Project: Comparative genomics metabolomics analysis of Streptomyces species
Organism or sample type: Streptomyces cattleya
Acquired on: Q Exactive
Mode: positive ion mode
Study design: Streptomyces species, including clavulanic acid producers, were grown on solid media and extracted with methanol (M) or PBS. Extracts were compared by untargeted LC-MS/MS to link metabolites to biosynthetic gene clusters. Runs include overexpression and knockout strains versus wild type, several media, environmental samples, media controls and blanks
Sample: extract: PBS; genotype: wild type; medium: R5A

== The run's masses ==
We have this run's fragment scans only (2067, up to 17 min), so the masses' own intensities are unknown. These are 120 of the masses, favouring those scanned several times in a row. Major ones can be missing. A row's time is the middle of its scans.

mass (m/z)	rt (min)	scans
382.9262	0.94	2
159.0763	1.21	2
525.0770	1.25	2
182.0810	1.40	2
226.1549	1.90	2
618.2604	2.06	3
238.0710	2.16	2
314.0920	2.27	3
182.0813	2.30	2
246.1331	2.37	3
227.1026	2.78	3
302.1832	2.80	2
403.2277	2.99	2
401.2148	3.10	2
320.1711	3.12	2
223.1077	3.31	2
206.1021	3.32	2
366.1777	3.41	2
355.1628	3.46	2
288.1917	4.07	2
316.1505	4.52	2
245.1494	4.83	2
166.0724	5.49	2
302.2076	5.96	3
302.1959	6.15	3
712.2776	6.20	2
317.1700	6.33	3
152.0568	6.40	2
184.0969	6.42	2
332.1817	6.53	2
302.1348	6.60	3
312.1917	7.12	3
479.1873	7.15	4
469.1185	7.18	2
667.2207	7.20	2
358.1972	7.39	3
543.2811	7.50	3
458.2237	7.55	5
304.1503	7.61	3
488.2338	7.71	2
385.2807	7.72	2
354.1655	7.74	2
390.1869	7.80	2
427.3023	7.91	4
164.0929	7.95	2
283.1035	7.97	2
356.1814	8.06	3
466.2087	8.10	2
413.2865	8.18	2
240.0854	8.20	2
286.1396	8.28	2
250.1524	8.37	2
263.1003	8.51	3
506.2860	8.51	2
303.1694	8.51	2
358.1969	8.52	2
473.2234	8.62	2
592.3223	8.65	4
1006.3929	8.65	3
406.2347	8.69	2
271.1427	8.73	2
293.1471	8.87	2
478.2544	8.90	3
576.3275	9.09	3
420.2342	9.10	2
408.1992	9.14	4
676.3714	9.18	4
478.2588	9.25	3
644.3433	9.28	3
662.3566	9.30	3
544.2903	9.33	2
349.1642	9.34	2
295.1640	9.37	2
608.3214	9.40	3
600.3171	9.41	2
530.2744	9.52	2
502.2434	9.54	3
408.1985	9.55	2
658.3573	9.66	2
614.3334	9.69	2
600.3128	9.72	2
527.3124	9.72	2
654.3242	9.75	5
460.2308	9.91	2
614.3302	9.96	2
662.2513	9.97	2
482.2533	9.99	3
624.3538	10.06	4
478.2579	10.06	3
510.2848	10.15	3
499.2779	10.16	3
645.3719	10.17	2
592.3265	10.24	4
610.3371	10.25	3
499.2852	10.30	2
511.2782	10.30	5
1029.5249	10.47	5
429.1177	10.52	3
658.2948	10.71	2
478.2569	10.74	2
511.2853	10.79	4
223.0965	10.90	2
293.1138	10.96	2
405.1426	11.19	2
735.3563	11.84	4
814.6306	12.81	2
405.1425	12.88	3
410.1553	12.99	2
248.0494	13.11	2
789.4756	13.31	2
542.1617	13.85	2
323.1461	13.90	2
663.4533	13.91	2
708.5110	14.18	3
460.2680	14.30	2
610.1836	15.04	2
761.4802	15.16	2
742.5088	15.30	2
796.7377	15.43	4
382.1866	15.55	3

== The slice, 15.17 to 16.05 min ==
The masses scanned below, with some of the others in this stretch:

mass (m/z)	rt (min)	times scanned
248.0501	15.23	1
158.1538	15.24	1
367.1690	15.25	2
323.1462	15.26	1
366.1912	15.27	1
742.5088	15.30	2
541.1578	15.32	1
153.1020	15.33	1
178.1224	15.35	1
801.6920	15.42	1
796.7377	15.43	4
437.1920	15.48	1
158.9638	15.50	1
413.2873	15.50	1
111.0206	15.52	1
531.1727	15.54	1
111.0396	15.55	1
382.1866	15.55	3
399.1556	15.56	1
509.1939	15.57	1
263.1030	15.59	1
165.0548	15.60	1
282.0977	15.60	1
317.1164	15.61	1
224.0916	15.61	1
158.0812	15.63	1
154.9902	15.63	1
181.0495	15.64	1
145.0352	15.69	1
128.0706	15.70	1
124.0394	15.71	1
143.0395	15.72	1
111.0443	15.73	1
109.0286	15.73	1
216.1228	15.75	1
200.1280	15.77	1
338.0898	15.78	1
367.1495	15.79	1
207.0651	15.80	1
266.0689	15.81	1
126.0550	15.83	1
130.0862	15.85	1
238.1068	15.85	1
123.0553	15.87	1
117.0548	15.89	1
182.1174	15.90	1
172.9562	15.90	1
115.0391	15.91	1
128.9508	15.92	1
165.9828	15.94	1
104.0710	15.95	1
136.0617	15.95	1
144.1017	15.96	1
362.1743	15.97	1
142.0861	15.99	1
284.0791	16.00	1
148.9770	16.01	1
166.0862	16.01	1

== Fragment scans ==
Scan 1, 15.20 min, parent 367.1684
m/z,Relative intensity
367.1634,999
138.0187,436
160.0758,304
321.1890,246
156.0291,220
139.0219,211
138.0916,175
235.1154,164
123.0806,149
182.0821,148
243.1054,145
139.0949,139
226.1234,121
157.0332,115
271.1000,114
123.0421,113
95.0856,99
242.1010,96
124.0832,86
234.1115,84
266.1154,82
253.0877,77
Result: Fragments with one fitting formula: 138.0916 C8H12NO+, 123.0806 C8H11O+, 95.0856 C7H11+.

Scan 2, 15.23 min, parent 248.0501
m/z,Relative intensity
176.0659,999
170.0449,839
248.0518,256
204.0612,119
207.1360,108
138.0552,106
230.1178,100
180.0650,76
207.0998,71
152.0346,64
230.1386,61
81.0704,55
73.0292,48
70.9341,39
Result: Precursor loses CO2 to 204.0612.

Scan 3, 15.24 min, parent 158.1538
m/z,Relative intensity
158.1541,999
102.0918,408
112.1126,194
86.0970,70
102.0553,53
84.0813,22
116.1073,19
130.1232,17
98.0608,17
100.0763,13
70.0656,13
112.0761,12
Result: Ion C9H20NO+, likely [M+H]+ of C9H19NO; structure open.
Assigned peaks: 84.0813 C5H10N+; 86.0970 C5H12N+; 102.0918 C5H12NO+; 112.1126 C7H14N+; 116.1073 C6H14NO+; 130.1232 C7H16NO+; 158.1541 precursor

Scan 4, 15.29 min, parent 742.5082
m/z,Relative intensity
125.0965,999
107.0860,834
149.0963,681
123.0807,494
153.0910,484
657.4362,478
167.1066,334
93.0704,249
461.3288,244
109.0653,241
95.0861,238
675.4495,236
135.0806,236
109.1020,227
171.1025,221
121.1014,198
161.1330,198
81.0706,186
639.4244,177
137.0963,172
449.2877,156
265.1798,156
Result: Tentatively Nigericin, COC1CC(CC2CCC(C)C(C(C)C(=O)O)O2)OC2(OC(C)(C3CCC(C)(C4OC(C5OC(O)(CO)C(C)CC5C)CC4C)O3)CC2C)C1C (C40H68O11, [M+NH4]+).
Candidates for C40H68O11 [M+NH4]+, with the chance of each: Nigericin, COC1CC(CC2CCC(C)C(C(C)C(=O)O)O2)OC2(OC(C)(C3CCC(C)(C4OC(C5OC(O)(CO)C(C)CC5C)CC4C)O3)CC2C)C1C 53%; Abierixin, COC1CC(CC(O)CCC(C)C=C(C)C(=O)O)OC2(OC(C)(C3CCC(C)(C4OC(C5OC(O)(CO)C(C)CC5C)CC4C)O3)CC2C)C1C 12%; CC1CC(C)C(O)(CO)OC1C1CC(C)C(C2(C)CCC(C3(C)CC(C)C4(OC(CC5CCC(C)C(C(C)C(=O)O)O5)CC(CO)C4C)O3)O2)O1 4%; not listed 31%
Assigned peaks: 81.0706 C6H9+; 93.0704 C7H9+; 95.0861 C7H11+; 107.0860 C8H11+; 109.0653 C7H9O+; 109.1020 C8H13+; 121.1014 C9H13+; 123.0807 C8H11O+; 125.0965 C8H13O+; 135.0806 C9H11O+; 137.0963 C9H13O+; 149.0963 C10H13O+; 153.0910 C9H13O2+; 161.1330 C12H17+; 167.1066 C10H15O2+; 171.1025 C9H15O3+; 265.1798 C16H25O3+; 657.4362 C39H61O8+; 675.4495 C39H63O9+

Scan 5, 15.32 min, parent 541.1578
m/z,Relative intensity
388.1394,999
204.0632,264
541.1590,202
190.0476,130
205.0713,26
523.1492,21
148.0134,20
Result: Tentative formulas, best first: C28H26N2NaO8+, score 0.70. Top candidate: [M+Na]+ of C28H26N2O8. If C28H26N2NaO8+: peaks explained: 388.1394 C20H22NO7+, 204.0632 C9H11NNaO3+, 190.0476 C8H9NNaO3+.

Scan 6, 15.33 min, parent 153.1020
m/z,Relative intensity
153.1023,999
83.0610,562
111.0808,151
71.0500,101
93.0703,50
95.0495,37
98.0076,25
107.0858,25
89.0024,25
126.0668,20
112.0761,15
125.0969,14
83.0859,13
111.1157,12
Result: Ion C8H13N2O+, likely [M+H]+ of C8H12N2O; structure open.
Assigned peaks: 71.0500 C4H7O+; 83.0610 C4H7N2+; 93.0703 C7H9+; 95.0495 C6H7O+; 111.0808 C7H11O+; 153.1023 precursor

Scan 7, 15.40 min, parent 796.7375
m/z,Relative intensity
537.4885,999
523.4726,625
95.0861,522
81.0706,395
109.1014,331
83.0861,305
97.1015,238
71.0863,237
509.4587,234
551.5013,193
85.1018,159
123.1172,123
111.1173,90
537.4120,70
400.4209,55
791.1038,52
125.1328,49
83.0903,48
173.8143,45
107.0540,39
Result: triacylglycerol; TG 46:0; C49H94O6; [M+NH4]+. Only the total of carbons and double bonds is known.
Assigned peaks: 71.0863 C5H11+; 81.0706 C6H9+; 83.0861 C6H11+; 85.1018 C6H13+; 95.0861 C7H11+; 97.1015 C7H13+; 109.1014 C8H13+; 111.1173 C8H15+; 123.1172 C9H15+; 125.1328 C9H17+; 509.4587 C32H61O4+; 523.4726 C33H63O4+; 537.4885 C34H65O4+

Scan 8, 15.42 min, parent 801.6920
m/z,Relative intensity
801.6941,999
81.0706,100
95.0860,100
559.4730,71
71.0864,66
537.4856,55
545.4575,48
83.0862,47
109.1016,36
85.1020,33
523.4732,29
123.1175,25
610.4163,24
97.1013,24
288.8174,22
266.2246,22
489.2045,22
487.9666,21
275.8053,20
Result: Elutes with scan 7, and together they fit one molecule, C49H94O6, as [M+NH4]+ there and [M+Na]+ here. That would make the ion C49H94NaO6+.
Assigned peaks: 71.0864 C5H11+; 81.0706 C6H9+; 83.0862 C6H11+; 85.1020 C6H13+; 95.0860 C7H11+; 97.1013 C7H13+; 109.1016 C8H13+; 123.1175 C9H15+; 523.4732 C33H63O4+; 537.4856 C32H66NaO4+; 801.6941 precursor

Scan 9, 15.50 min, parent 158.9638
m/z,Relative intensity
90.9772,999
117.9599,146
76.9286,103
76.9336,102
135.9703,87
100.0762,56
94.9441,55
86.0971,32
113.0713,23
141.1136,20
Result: Reads as salt cluster ion.

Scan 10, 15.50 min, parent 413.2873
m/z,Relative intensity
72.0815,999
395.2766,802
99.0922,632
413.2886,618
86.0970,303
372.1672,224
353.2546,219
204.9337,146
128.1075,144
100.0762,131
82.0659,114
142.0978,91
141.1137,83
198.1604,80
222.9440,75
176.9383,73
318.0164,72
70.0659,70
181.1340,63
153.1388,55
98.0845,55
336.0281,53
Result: Tentatively Leupeptin analogue LVR (or VLR), CC(=O)NC(CC(C)C)C(=O)NC(C(=O)NC(C=O)CCCN=C(N)N)C(C)C or a related isomer (C19H36N6O4, [M+H]+).
Assigned peaks: 70.0659 C4H8N+; 72.0815 C4H10N+; 82.0659 C5H8N+; 86.0970 C5H12N+; 99.0922 C5H11N2+; 100.0762 C5H10NO+; 128.1075 C7H14NO+; 141.1137 C6H13N4+; 142.0978 C6H12N3O+; 153.1388 C9H17N2+; 181.1340 C10H17N2O+; 198.1604 C10H20N3O+; 353.2546 C18H33N4O3+; 395.2766 C19H35N6O3+; 413.2886 precursor

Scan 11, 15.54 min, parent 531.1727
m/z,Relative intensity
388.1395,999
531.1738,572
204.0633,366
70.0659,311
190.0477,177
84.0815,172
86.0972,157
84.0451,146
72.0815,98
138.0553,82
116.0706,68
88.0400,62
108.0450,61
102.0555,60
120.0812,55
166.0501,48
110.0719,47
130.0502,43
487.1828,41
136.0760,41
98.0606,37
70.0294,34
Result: Fragments with one fitting formula: 138.0553 C7H8NO2+, 120.0812 C8H10N+, 116.0706 C5H10NO2+, 108.0450 C6H6NO+, 102.0555 C4H8NO2+, 88.0400 C3H6NO2+, 86.0972 C5H12N+, 84.0815 C5H10N+, 84.0451 C4H6NO+, 72.0815 C4H10N+. Often a marker: 86.0972 (leucine or isoleucine immonium), 84.0815 (lysine or pipecolate immonium); isomers are possible.

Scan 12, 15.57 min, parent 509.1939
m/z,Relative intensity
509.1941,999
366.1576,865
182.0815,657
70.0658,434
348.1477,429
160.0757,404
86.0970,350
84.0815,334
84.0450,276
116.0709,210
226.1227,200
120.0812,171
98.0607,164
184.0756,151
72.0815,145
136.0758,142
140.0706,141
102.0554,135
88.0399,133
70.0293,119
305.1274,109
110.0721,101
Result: Tentative composition C27H29N2O8+. Another ion of the same compound would help confirm this.
Assigned peaks: 70.0293 C3H4NO+; 70.0658 C4H8N+; 72.0815 C4H10N+; 84.0450 C4H6NO+; 84.0815 C5H10N+; 86.0970 C5H12N+; 88.0399 C3H6NO2+; 98.0607 C5H8NO+; 102.0554 C4H8NO2+; 116.0709 C5H10NO2+; 120.0812 C8H10N+; 136.0758 C8H10NO+; 140.0706 C7H10NO2+; 160.0757 C10H10NO+; 182.0815 C9H12NO3+; 184.0756 C12H10NO+; 226.1227 C15H16NO+; 305.1274 C16H19NO5+•; 348.1477 C21H20N2O3+•; 366.1576 C21H22N2O4+•; 509.1941 precursor

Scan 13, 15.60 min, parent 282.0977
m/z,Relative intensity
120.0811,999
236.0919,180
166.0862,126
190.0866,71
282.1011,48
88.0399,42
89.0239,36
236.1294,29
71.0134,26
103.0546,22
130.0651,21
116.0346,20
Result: Ion C13H16NO6+, likely [M+H]+ of C13H15NO6; structure open. Likely class: Carboxylic acids and derivatives.
Candidates for C13H15NO6 [M+H]+, with the chance of each: O=C(CC(O)C(=O)O)NC(Cc1ccccc1)C(=O)O (in silico) 18%; O=C(O)CC(O)C(=O)NC(Cc1ccccc1)C(=O)O (in silico) 5%; not listed 77%
Assigned peaks: 88.0399 C3H6NO2+; 120.0811 C8H10N+; 166.0862 C9H12NO2+; 190.0866 C11H12NO2+; 236.0919 C12H14NO4+; 282.1011 precursor

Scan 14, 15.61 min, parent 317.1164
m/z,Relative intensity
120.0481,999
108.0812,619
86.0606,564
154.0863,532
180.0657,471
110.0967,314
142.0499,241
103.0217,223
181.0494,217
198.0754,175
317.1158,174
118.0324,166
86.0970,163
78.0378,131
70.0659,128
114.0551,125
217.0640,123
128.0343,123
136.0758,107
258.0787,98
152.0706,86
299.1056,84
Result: Tentatively Carbapenam 17927-D, CC(=O)NCCSC1CC2C(C(C)O)C(=O)N2C1C(=O)O or a related isomer (C13H20N2O5S, [M+H]+).
Candidates for C13H20N2O5S [M+H]+, with the chance of each: Carbapenam 17927-D, CC(=O)NCCSC1CC2C(C(C)O)C(=O)N2C1C(=O)O 20%; not listed 80%
Assigned peaks: 70.0659 C4H8N+; 78.0378 C2H8NS+; 86.0606 C4H8NO+; 86.0970 C5H12N+; 103.0217 C4H7OS+; 108.0812 C7H10N+; 110.0967 C7H12N+; 114.0551 C5H8NO2+; 118.0324 C4H8NOS+; 120.0481 C4H10NOS+; 128.0343 C5H6NO3+; 136.0758 C8H10NO+; 142.0499 C6H8NO3+; 152.0706 C8H10NO2+; 154.0863 C8H12NO2+; 180.0657 C9H10NO3+; 181.0494 C9H9O4+; 217.0640 C8H13N2O3S+; 299.1056 C13H19N2O4S+; 317.1158 precursor

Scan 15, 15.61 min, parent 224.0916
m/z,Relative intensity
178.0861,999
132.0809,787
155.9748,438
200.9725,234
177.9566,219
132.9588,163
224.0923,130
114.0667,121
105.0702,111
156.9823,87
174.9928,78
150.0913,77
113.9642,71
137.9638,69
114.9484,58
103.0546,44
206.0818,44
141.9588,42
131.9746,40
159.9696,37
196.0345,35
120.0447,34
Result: Tentative composition C11H14NO4+. This spectrum alone may not be enough to confirm it.
Candidates for C11H13NO4 [M+H]+, with the chance of each: 2-(carboxymethylamino)-3-phenylpropanoic acid, O=C(O)CNC(Cc1ccccc1)C(=O)O 32%; not listed 68%
Assigned peaks: 103.0546 C8H7+; 105.0702 C8H9+; 132.0809 C9H10N+; 150.0913 C9H12NO+; 178.0861 C10H12NO2+; 206.0818 C11H12NO3+; 224.0923 precursor

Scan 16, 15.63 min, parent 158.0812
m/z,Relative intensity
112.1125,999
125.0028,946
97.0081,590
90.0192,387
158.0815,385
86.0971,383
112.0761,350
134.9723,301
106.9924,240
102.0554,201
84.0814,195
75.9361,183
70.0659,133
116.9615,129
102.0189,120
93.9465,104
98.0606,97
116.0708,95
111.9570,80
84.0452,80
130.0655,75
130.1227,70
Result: Ion C7H12NO3+, likely [M+H]+ of C7H11NO3; structure open. Much of the strong signal is not assigned to this ion.

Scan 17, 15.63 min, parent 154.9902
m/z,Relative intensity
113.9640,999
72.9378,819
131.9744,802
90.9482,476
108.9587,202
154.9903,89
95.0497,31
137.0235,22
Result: Reads as inorganic or metal-containing ion.

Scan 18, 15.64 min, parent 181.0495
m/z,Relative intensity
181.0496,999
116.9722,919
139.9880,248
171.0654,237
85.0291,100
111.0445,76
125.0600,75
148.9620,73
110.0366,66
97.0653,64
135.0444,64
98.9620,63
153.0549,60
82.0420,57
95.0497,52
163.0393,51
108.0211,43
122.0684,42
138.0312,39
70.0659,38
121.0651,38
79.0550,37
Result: Ion formula C9H9O4+; adduct and structure open. Much of the strong signal is not assigned to this ion.

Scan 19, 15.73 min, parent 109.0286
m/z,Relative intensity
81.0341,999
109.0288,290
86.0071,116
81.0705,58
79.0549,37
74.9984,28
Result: Ion formula C6H5O2+; adduct and structure open.
Candidates, with the chance of each: 1,4-benzoquinone, O=C1C=CC(=O)C=C1 as [M+H]+ 23%; 1,2-Benzoquinone, O=C1C=CC=CC1=O as [M+H]+ 15%; 5-Hydroxymethyl-2-furancarboxaldehyde, O=Cc1ccc(CO)o1 as [M+H-H2O]+ 14%; Pyrogallol, Oc1cccc(O)c1O as [M+H-H2O]+ 4%; Hydroxyquinol, Oc1ccc(O)c(O)c1 as [M+H-H2O]+ 3%; not listed 41%
Assigned peaks: 81.0341 C5H5O+; 109.0288 precursor

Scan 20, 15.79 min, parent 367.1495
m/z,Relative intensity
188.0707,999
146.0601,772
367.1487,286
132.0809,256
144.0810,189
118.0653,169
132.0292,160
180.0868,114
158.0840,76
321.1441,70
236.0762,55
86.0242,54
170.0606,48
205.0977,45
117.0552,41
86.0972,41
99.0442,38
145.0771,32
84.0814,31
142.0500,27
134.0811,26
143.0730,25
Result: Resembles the [M+H]+ spectrum of a known compound (O=C(O)CCCC(NC(Cc1c[nH]c2ccccc12)C(=O)O)C(=O)O, m/z 349.1394); the precursor differs by +H2O. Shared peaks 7, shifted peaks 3. Ion formula C17H23N2O7+. Suggests water added: a hydrated form, or a less dehydrated ion of the same compound. The link is tentative.
Assigned peaks: 118.0653 C8H8N+; 132.0809 C9H10N+; 144.0810 C10H10N+; 146.0601 C9H8NO+; 170.0606 C11H8NO+; 180.0868 C6H14NO5+; 188.0707 C11H10NO2+; 236.0762 C8H14NO7+; 321.1441 C16H21N2O5+; 367.1487 precursor

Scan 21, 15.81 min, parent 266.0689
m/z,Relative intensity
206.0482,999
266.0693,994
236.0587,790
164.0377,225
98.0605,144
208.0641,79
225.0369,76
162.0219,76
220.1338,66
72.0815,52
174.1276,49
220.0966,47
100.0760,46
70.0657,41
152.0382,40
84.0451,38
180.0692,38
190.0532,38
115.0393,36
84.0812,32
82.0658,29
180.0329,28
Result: Ion formula C9H16NO6S+; adduct and structure open.
Assigned peaks: 70.0657 C4H8N+; 72.0815 C4H10N+; 98.0605 C5H8NO+; 100.0760 C5H10NO+; 152.0382 C4H10NO3S+; 162.0219 C5H8NO3S+; 164.0377 C5H10NO3S+; 206.0482 C7H12NO4S+; 208.0641 C7H14NO4S+; 236.0587 C8H14NO5S+; 266.0693 precursor

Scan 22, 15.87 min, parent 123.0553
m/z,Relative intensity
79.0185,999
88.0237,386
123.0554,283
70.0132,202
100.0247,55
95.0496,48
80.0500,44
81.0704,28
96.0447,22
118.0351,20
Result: Ion C6H7N2O+, likely [M+H]+ of C6H6N2O; structure open.
Candidates for C6H6N2O [M+H]+, with the chance of each: Nicotinamide, NC(=O)c1cccnc1 26%; not listed 74%
Assigned peaks: 79.0185 C5H3O+; 80.0500 C5H6N+; 123.0554 precursor

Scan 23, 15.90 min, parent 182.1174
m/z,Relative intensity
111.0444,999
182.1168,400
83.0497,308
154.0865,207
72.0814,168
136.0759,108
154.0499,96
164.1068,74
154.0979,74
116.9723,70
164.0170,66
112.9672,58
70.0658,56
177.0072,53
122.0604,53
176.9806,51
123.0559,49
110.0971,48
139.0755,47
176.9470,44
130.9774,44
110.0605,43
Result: Ion C10H16NO2+, likely [M+H]+ of C10H15NO2; structure open.
Candidates for C10H15NO2 [M+H]+, with the chance of each: 5-(1-Pyrrolidinylmethyl)-2-furanmethanol, OCc1ccc(CN2CCCC2)o1 9%; [5-[(but-3-enylamino)methyl]furan-2-yl]methanol, C=CCCNCc1ccc(CO)o1 9%; not listed 82%
Assigned peaks: 70.0658 C4H8N+; 72.0814 C4H10N+; 83.0497 C5H7O+; 110.0605 C6H8NO+; 110.0971 C7H12N+; 111.0444 C6H7O2+; 122.0604 C7H8NO+; 136.0759 C8H10NO+; 139.0755 C8H11O2+; 154.0865 C8H12NO2+; 164.1068 C10H14NO+; 182.1168 precursor

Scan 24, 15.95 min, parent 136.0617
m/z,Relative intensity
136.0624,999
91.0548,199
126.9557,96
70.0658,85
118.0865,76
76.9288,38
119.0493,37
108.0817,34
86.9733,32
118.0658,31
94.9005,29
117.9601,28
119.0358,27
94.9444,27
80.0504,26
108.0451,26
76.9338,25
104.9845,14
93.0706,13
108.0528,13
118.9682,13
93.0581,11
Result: Tentative composition C5H6N5+.

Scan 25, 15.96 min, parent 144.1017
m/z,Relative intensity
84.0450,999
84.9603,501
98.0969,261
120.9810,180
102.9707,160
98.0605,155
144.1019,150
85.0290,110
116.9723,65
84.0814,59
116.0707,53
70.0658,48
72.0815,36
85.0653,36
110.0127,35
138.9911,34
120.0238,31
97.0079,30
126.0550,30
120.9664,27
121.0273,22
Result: Tentative composition C7H14NO2+.
Assigned peaks: 70.0658 C4H8N+; 84.0450 C4H6NO+; 84.0814 C5H10N+; 85.0290 C4H5O2+; 98.0605 C5H8NO+; 98.0969 C6H12N+; 116.0707 C5H10NO2+; 144.1019 precursor

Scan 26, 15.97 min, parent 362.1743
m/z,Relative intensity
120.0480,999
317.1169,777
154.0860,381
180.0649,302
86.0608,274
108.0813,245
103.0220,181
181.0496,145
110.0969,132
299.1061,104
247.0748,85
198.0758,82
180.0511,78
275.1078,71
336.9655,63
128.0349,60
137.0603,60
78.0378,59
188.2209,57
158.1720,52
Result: Tentative composition C15H28N3O5S+.
Assigned peaks: 78.0378 C2H8NS+; 86.0608 C4H8NO+; 103.0220 C4H7OS+; 108.0813 C7H10N+; 110.0969 C7H12N+; 120.0480 C4H10NOS+; 128.0349 C5H6NO3+; 137.0603 C8H9O2+; 154.0860 C8H12NO2+; 180.0649 C9H10NO3+; 181.0496 C9H9O4+; 198.0758 C9H12NO4+; 247.0748 C9H15N2O4S+; 299.1061 C13H19N2O4S+; 317.1169 C13H21N2O5S+

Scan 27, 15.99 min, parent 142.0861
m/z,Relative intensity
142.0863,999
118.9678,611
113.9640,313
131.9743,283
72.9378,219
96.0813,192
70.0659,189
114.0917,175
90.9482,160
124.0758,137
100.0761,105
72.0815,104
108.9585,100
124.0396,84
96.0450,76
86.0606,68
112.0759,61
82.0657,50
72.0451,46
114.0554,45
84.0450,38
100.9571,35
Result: Tentative composition C7H12NO2+.

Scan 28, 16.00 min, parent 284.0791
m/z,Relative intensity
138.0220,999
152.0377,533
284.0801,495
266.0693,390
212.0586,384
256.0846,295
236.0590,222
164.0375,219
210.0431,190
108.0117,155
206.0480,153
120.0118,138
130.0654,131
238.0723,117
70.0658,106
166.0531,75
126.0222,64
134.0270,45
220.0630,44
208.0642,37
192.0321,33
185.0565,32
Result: Likely calcium adduct ion: CaC9H16N4O4+.

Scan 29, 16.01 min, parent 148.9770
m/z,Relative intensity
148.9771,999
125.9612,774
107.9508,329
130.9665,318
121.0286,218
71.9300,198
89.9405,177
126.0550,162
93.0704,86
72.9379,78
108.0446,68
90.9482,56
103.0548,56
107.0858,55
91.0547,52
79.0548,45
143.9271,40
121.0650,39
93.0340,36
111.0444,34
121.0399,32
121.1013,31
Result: Likely iron adduct ion: FeC2H7NO3+.

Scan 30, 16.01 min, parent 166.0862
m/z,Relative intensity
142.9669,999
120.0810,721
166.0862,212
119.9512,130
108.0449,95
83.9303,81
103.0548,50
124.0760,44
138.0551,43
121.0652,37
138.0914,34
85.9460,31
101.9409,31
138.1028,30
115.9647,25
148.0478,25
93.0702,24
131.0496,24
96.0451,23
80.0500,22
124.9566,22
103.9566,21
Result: Ion formula C9H12NO2+; adduct and structure open. This scan alone may not settle the call.

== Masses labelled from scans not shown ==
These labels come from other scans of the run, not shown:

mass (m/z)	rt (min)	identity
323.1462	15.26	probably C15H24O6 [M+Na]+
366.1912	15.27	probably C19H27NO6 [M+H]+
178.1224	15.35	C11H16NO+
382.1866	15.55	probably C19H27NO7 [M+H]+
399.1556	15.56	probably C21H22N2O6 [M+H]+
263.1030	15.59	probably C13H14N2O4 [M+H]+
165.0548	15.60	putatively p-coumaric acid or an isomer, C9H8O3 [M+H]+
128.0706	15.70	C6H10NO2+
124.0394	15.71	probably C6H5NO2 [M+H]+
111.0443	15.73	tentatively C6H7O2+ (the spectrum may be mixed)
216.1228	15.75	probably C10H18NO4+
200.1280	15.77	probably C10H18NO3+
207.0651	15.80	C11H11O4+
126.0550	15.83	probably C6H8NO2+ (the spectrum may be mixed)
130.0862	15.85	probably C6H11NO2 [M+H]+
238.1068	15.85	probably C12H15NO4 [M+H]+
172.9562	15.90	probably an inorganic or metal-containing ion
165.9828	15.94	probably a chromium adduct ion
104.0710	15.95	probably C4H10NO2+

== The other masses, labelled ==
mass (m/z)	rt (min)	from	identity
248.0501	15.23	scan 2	not assigned
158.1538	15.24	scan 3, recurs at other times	probably C9H19NO [M+H]+ (perhaps background, or a peak's tail)
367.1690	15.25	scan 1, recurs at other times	not assigned (perhaps background, or a peak's tail)
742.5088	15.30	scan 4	tentatively Nigericin, C40H68O11 [M+NH4]+
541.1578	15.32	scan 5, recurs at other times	not assigned (perhaps background, or a peak's tail)
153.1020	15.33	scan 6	probably C8H12N2O [M+H]+
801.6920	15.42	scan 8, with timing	probably [M+Na]+ of the molecule that gives 796.7377 (TG 46:0)
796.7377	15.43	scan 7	TG 46:0, C49H94O6 [M+NH4]+
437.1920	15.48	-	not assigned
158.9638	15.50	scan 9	probably a salt cluster ion
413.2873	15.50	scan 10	tentatively Leupeptin analogue LVR (or VLR) or an isomer, C19H36N6O4 [M+H]+
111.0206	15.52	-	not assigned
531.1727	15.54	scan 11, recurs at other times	not assigned (perhaps background, or a peak's tail)
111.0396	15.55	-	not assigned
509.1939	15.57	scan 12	tentatively C27H29N2O8+
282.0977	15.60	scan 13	probably C13H15NO6 [M+H]+
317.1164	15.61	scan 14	tentatively Carbapenam 17927-D or an isomer, C13H20N2O5S [M+H]+
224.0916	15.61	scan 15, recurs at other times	tentatively C11H14NO4+ (perhaps background, or a peak's tail)
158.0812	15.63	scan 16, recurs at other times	probably C7H11NO3 [M+H]+ (the spectrum may be mixed) (perhaps background, or a peak's tail)
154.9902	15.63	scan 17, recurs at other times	probably an inorganic or metal-containing ion (perhaps background, or a peak's tail)
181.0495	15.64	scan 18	probably C9H9O4+ (the spectrum may be mixed)
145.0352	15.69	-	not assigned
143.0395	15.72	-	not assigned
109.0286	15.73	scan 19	C6H5O2+
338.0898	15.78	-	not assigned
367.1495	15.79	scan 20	C17H23N2O7+
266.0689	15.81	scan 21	C9H16NO6S+
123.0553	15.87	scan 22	probably C6H6N2O [M+H]+
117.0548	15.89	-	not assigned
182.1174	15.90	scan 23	probably C10H15NO2 [M+H]+
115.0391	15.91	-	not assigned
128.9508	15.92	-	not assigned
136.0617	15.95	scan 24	tentatively C5H6N5+
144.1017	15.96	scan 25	tentatively C7H14NO2+
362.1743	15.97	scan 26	tentatively C15H28N3O5S+
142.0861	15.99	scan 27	tentatively C7H12NO2+
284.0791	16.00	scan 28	probably a calcium adduct ion
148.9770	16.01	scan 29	probably an iron adduct ion
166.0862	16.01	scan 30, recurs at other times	probably C9H12NO2+ (perhaps background, or a peak's tail)

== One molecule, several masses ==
- At 15.43 min, 2 masses probably come from one molecule, TG 46:0 (C49H94O6): 796.7377 [M+NH4]+ and 801.6920 [M+Na]+.